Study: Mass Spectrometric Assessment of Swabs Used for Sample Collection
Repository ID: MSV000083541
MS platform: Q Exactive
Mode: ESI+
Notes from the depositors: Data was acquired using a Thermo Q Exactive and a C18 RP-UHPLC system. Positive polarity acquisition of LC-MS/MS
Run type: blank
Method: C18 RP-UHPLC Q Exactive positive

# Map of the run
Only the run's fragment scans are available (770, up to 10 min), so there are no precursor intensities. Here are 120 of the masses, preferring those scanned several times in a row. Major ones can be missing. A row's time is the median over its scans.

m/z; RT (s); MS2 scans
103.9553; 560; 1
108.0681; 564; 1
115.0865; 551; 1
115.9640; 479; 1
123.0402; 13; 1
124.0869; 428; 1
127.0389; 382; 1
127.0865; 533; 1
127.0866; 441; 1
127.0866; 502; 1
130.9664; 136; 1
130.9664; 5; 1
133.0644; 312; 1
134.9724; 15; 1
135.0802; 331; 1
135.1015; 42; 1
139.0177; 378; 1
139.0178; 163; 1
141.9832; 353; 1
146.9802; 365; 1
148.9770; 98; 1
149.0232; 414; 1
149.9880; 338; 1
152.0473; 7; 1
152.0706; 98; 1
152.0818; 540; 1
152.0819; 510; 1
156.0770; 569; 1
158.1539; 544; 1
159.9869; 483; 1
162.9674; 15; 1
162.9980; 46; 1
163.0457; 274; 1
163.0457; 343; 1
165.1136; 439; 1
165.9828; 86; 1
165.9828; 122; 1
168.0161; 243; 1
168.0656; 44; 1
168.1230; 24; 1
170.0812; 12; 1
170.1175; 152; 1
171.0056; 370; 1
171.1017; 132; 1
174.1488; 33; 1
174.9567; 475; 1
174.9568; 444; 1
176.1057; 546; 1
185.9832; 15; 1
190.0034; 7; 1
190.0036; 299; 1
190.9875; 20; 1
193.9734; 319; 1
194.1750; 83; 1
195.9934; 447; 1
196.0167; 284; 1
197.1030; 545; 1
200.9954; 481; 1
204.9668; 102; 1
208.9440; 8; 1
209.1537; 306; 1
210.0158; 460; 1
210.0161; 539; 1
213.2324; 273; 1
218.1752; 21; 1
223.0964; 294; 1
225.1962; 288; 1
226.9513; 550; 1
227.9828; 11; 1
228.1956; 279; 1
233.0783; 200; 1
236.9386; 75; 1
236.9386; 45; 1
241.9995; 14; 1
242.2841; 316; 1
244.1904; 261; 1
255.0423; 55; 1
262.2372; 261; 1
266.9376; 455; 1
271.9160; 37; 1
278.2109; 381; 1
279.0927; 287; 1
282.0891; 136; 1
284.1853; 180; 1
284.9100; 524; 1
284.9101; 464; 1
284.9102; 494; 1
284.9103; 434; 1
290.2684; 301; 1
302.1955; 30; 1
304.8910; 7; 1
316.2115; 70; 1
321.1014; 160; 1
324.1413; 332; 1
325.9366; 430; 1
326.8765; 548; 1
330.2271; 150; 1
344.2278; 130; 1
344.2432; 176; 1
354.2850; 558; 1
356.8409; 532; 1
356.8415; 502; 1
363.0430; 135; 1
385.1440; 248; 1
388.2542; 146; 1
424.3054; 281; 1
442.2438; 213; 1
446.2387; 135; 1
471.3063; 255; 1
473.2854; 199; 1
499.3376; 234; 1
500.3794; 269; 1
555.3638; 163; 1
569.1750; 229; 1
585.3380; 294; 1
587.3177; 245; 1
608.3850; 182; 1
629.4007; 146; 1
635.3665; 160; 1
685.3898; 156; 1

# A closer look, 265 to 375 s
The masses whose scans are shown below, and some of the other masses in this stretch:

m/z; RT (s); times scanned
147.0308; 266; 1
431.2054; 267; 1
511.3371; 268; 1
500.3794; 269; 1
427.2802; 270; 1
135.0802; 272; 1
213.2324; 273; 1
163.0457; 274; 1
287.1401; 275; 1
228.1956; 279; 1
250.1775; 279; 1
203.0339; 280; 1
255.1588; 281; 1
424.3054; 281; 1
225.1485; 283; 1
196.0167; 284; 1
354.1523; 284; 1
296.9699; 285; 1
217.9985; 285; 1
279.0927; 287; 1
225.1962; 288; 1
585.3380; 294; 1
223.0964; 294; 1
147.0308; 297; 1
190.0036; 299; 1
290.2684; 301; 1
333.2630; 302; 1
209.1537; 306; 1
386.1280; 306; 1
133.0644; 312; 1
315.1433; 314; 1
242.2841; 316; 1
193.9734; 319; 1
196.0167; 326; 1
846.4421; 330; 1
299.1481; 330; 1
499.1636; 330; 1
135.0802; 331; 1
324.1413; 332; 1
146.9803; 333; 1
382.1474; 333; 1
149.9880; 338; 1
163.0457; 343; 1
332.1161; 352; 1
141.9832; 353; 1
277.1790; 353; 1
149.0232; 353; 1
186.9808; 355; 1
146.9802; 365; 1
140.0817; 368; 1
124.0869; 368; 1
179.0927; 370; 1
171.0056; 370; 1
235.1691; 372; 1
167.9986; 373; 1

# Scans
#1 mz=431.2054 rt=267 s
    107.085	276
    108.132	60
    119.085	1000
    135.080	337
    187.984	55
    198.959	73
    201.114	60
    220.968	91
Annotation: Assigned ions: 135.080 C9H11O+, 119.085 C9H11+. Composition C24H31O7+; not identified further.

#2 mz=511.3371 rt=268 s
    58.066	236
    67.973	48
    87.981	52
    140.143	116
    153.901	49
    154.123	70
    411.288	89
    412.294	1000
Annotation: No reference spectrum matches. Candidate ion formulas, none certain: C27H47N2O7+ 0.41.

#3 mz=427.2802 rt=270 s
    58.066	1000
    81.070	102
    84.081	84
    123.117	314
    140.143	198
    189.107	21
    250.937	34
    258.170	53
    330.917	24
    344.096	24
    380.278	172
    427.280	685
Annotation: C22H39N2O6+; most likely C22H38N2O6 as [M+H]+. No structure assigned.

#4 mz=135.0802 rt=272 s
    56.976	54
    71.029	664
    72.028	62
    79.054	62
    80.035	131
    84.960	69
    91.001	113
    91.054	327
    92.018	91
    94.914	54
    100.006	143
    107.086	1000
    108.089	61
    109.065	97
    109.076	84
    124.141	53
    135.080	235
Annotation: C9H11O+; most likely C9H10O as [M+H]+. No structure assigned. Likely class: Benzene and substituted derivatives.
Ranked candidates for C9H10O [M+H]+:
2,4-Dimethylbenzaldehyde, Cc1ccc(C=O)c(C)c1, p=0.11
3,4-Dimethylbenzaldehyde, Cc1ccc(C=O)cc1C, p=0.09
3,5-Dimethylbenzaldehyde, Cc1cc(C)cc(C=O)c1, p=0.05
2,3-Dimethylbenzaldehyde, Cc1cccc(C=O)c1C, p=0.04
something else, p=0.71

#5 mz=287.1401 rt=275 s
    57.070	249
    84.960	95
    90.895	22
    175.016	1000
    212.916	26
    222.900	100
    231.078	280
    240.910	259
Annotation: C14H24O4P+; most likely C14H23O4P as [M+H]+. No structure assigned.

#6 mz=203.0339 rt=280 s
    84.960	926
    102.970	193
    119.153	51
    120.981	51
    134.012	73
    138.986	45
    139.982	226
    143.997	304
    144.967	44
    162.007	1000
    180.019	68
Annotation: Reads as calcium adduct ion (CaC5H11N2O4+).

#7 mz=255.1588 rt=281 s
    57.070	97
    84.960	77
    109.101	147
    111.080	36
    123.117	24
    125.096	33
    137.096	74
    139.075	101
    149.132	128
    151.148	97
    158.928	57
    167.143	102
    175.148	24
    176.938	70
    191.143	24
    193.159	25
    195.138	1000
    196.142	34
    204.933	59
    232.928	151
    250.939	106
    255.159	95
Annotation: Assigned product ions: 195.138 C12H19O2+, 167.143 C11H19O+, 149.132 C11H17+, 139.075 C8H11O2+, 109.101 C8H13+, 57.070 C4H9+. C14H23O4+; most likely C14H22O4 as [M+H]+. No structure assigned.

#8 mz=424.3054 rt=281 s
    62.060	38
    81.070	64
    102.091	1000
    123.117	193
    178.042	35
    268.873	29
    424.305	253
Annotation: C24H42NO5+; most likely C24H41NO5 as [M+H]+. No structure assigned.

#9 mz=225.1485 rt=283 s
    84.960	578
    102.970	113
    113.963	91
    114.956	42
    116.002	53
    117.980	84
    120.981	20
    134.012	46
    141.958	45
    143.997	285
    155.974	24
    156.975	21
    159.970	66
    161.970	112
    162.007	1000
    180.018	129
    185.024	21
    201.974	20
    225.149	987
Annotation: Composition C13H21O3+; not identified further. This scan alone may not settle the call. Some main peaks are unassigned, so the spectrum may be mixed.

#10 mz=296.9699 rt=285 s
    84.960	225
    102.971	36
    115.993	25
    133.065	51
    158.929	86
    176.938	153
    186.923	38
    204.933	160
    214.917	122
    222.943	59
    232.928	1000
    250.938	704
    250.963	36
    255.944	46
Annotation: Reads as inorganic or metal-containing ion.

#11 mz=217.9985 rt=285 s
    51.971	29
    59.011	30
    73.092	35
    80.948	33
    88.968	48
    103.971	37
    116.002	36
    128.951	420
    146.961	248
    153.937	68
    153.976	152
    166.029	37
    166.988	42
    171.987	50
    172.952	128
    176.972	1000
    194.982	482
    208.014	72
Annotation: Reads as inorganic or metal-containing ion.

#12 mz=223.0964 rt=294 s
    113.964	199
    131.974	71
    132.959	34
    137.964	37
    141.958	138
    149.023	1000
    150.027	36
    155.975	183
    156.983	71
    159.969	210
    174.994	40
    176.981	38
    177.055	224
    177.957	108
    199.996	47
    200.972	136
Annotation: [M+H]+ of C12H14O4: Diethyl phthalate, CCOC(=O)c1ccccc1C(=O)OCC.
Ranked candidates for C12H14O4 [M+H]+:
Diethyl phthalate, CCOC(=O)c1ccccc1C(=O)OCC, p=0.94
something else, p=0.06

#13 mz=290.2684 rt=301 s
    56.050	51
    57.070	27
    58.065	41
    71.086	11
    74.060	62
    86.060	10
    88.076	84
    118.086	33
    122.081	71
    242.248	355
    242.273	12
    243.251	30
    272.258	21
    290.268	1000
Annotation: C16H36NO3+; most likely C16H35NO3 as [M+H]+. No structure assigned.
Ranked candidates for C16H35NO3 [M+H]+:
N,N-bis(2-hydroxyethyl)dodecan-1-amine oxide, CCCCCCCCCCCC[N+]([O-])(CCO)CCO, p=0.49
something else, p=0.51

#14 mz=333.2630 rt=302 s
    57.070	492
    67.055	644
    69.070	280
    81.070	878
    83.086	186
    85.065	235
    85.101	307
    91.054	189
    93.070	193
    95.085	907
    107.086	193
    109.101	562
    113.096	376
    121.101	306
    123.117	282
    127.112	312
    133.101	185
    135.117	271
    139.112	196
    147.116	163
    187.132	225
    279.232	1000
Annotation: Level 3: related to FA 18:1;O2, with +H2O (+18.0106 Da). 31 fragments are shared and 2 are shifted. That gives C18H37O5+. Suggests water added: a hydrated form, or a less dehydrated ion of the same compound. Treat the relationship as a lead only.

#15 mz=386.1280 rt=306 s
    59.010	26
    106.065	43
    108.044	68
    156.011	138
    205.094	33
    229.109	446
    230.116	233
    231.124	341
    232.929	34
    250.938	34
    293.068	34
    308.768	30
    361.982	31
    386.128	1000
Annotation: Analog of Sulfapyrazole (Cc1cc(NS(=O)(=O)c2ccc(N)cc2)n(-c2ccccc2)n1); mass difference +57.0215, +C2H3NO. (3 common, 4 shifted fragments) Likely C18H19N5O3S, observed as [M+H]+. The formula is firmer than the structure.

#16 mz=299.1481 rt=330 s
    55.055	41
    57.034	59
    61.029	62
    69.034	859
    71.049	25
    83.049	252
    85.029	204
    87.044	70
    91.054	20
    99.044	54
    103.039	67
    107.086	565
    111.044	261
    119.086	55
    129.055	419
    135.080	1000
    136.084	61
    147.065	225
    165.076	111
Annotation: C15H23O6+; most likely C15H22O6 as [M+H]+. No structure assigned.
Ranked candidates for C15H22O6 [M+H]+:
Cc1ccc(C2OCC(O)C(C(O)C(O)CO)O2)cc1C, p=0.14
Cc1ccc(C2OC(CO)C(O)C(C(O)CO)O2)cc1C, p=0.11
Cc1ccc(C2OCC(O)C(C(O)C(O)CO)O2)c(C)c1, p=0.05
something else, p=0.70

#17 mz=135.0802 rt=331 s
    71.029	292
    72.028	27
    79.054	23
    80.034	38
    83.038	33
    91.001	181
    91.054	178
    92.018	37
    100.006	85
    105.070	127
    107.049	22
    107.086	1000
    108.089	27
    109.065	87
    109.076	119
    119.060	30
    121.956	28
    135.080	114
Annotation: Assigned product ions: 107.086 C8H11+, 91.054 C7H7+. C9H11O+; most likely C9H10O as [M+H]+. No structure assigned.
Ranked candidates for C9H10O [M+H]+:
2,4-Dimethylbenzaldehyde, Cc1ccc(C=O)c(C)c1, p=0.15
3,4-Dimethylbenzaldehyde, Cc1ccc(C=O)cc1C, p=0.09
3,5-Dimethylbenzaldehyde, Cc1cc(C)cc(C=O)c1, p=0.05
2,3-Dimethylbenzaldehyde, Cc1cccc(C=O)c1C, p=0.04
something else, p=0.67

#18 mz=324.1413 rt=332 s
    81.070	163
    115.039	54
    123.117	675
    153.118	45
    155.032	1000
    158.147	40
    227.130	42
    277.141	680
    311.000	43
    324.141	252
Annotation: C14H23NNaO6+; most likely C14H23NO6 as [M+Na]+. No structure assigned. Likely class: Fatty Acyls.

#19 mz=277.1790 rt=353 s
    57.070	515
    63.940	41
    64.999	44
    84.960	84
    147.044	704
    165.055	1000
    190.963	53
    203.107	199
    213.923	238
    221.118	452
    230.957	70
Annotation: C17H25O3+; most likely C17H24O3 as [M+H]+. No structure assigned. Likely class: Cinnamic acids and derivatives.
Ranked candidates for C17H24O3 [M+H]+:
3,5-Di-tert-butyl-4-hydroxycinnamic acid, (E)-, CC(C)(C)c1cc(C=CC(=O)O)cc(C(C)(C)C)c1O, p=0.58
6,8-ditert-butyl-2-hydroxy-2,3-dihydrochromen-4-one, CC(C)(C)c1cc2c(c(C(C)(C)C)c1)OC(O)CC2=O, p=0.04
something else, p=0.38

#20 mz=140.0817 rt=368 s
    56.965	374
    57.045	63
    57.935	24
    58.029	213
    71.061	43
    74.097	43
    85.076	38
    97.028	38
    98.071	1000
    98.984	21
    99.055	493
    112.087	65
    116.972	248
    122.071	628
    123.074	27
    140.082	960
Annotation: Composition C6H10N3O+; not identified further. Likely class: Organonitrogen compounds.

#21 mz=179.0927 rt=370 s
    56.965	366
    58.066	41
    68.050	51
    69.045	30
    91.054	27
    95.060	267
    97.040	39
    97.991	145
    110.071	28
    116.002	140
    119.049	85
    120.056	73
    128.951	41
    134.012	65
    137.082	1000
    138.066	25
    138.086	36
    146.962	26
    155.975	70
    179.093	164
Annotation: Composition C8H11N4O+; not identified further. Another ion of the same compound would help confirm this.

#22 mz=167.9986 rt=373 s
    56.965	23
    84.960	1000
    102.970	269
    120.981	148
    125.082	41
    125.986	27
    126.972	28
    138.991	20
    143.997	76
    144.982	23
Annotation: Reads as inorganic or metal-containing ion.

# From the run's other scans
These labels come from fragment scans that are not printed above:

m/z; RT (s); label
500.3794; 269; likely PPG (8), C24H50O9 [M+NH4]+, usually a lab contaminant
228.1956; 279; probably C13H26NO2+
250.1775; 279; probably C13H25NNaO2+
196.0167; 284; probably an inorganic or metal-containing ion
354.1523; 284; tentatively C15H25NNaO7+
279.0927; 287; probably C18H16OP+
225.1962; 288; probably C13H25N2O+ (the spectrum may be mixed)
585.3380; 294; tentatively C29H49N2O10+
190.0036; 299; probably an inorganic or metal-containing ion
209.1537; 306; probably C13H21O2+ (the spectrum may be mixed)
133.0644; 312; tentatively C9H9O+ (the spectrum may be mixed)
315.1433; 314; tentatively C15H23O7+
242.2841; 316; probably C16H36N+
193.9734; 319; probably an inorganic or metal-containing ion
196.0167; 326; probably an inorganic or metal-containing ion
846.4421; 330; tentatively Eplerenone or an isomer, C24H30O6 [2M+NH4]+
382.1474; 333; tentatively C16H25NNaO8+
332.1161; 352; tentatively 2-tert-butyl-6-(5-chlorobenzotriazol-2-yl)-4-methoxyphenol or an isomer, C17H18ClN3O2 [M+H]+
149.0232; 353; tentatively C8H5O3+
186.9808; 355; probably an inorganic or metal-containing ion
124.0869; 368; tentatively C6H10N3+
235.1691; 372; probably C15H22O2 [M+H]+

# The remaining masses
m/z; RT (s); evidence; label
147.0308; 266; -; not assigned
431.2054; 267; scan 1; C24H31O7+
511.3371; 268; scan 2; not assigned
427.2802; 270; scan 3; probably C22H38N2O6 [M+H]+
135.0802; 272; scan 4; probably C9H10O [M+H]+
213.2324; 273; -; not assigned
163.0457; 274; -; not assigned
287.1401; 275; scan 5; probably C14H23O4P [M+H]+
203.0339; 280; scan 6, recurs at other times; probably a calcium adduct ion (perhaps background, or a peak's tail)
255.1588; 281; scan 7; probably C14H22O4 [M+H]+
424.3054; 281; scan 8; probably C24H41NO5 [M+H]+
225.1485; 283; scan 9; probably C13H21O3+ (the spectrum may be mixed)
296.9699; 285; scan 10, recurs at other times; probably an inorganic or metal-containing ion (perhaps background, or a peak's tail)
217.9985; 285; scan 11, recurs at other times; probably an inorganic or metal-containing ion (perhaps background, or a peak's tail)
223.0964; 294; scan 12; Diethyl phthalate, C12H14O4 [M+H]+, usually a lab contaminant
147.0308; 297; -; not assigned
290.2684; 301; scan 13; probably C16H35NO3 [M+H]+
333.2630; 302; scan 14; C18H37O5+
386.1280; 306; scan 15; probably C18H19N5O3S [M+H]+
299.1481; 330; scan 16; probably C15H22O6 [M+H]+
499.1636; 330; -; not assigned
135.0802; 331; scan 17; probably C9H10O [M+H]+
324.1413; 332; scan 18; probably C14H23NO6 [M+Na]+
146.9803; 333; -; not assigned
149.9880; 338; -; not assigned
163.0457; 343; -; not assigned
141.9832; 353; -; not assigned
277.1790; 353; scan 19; probably C17H24O3 [M+H]+
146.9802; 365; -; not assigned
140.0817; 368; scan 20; C6H10N3O+
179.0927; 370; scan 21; probably C8H11N4O+
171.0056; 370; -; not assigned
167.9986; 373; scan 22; probably an inorganic or metal-containing ion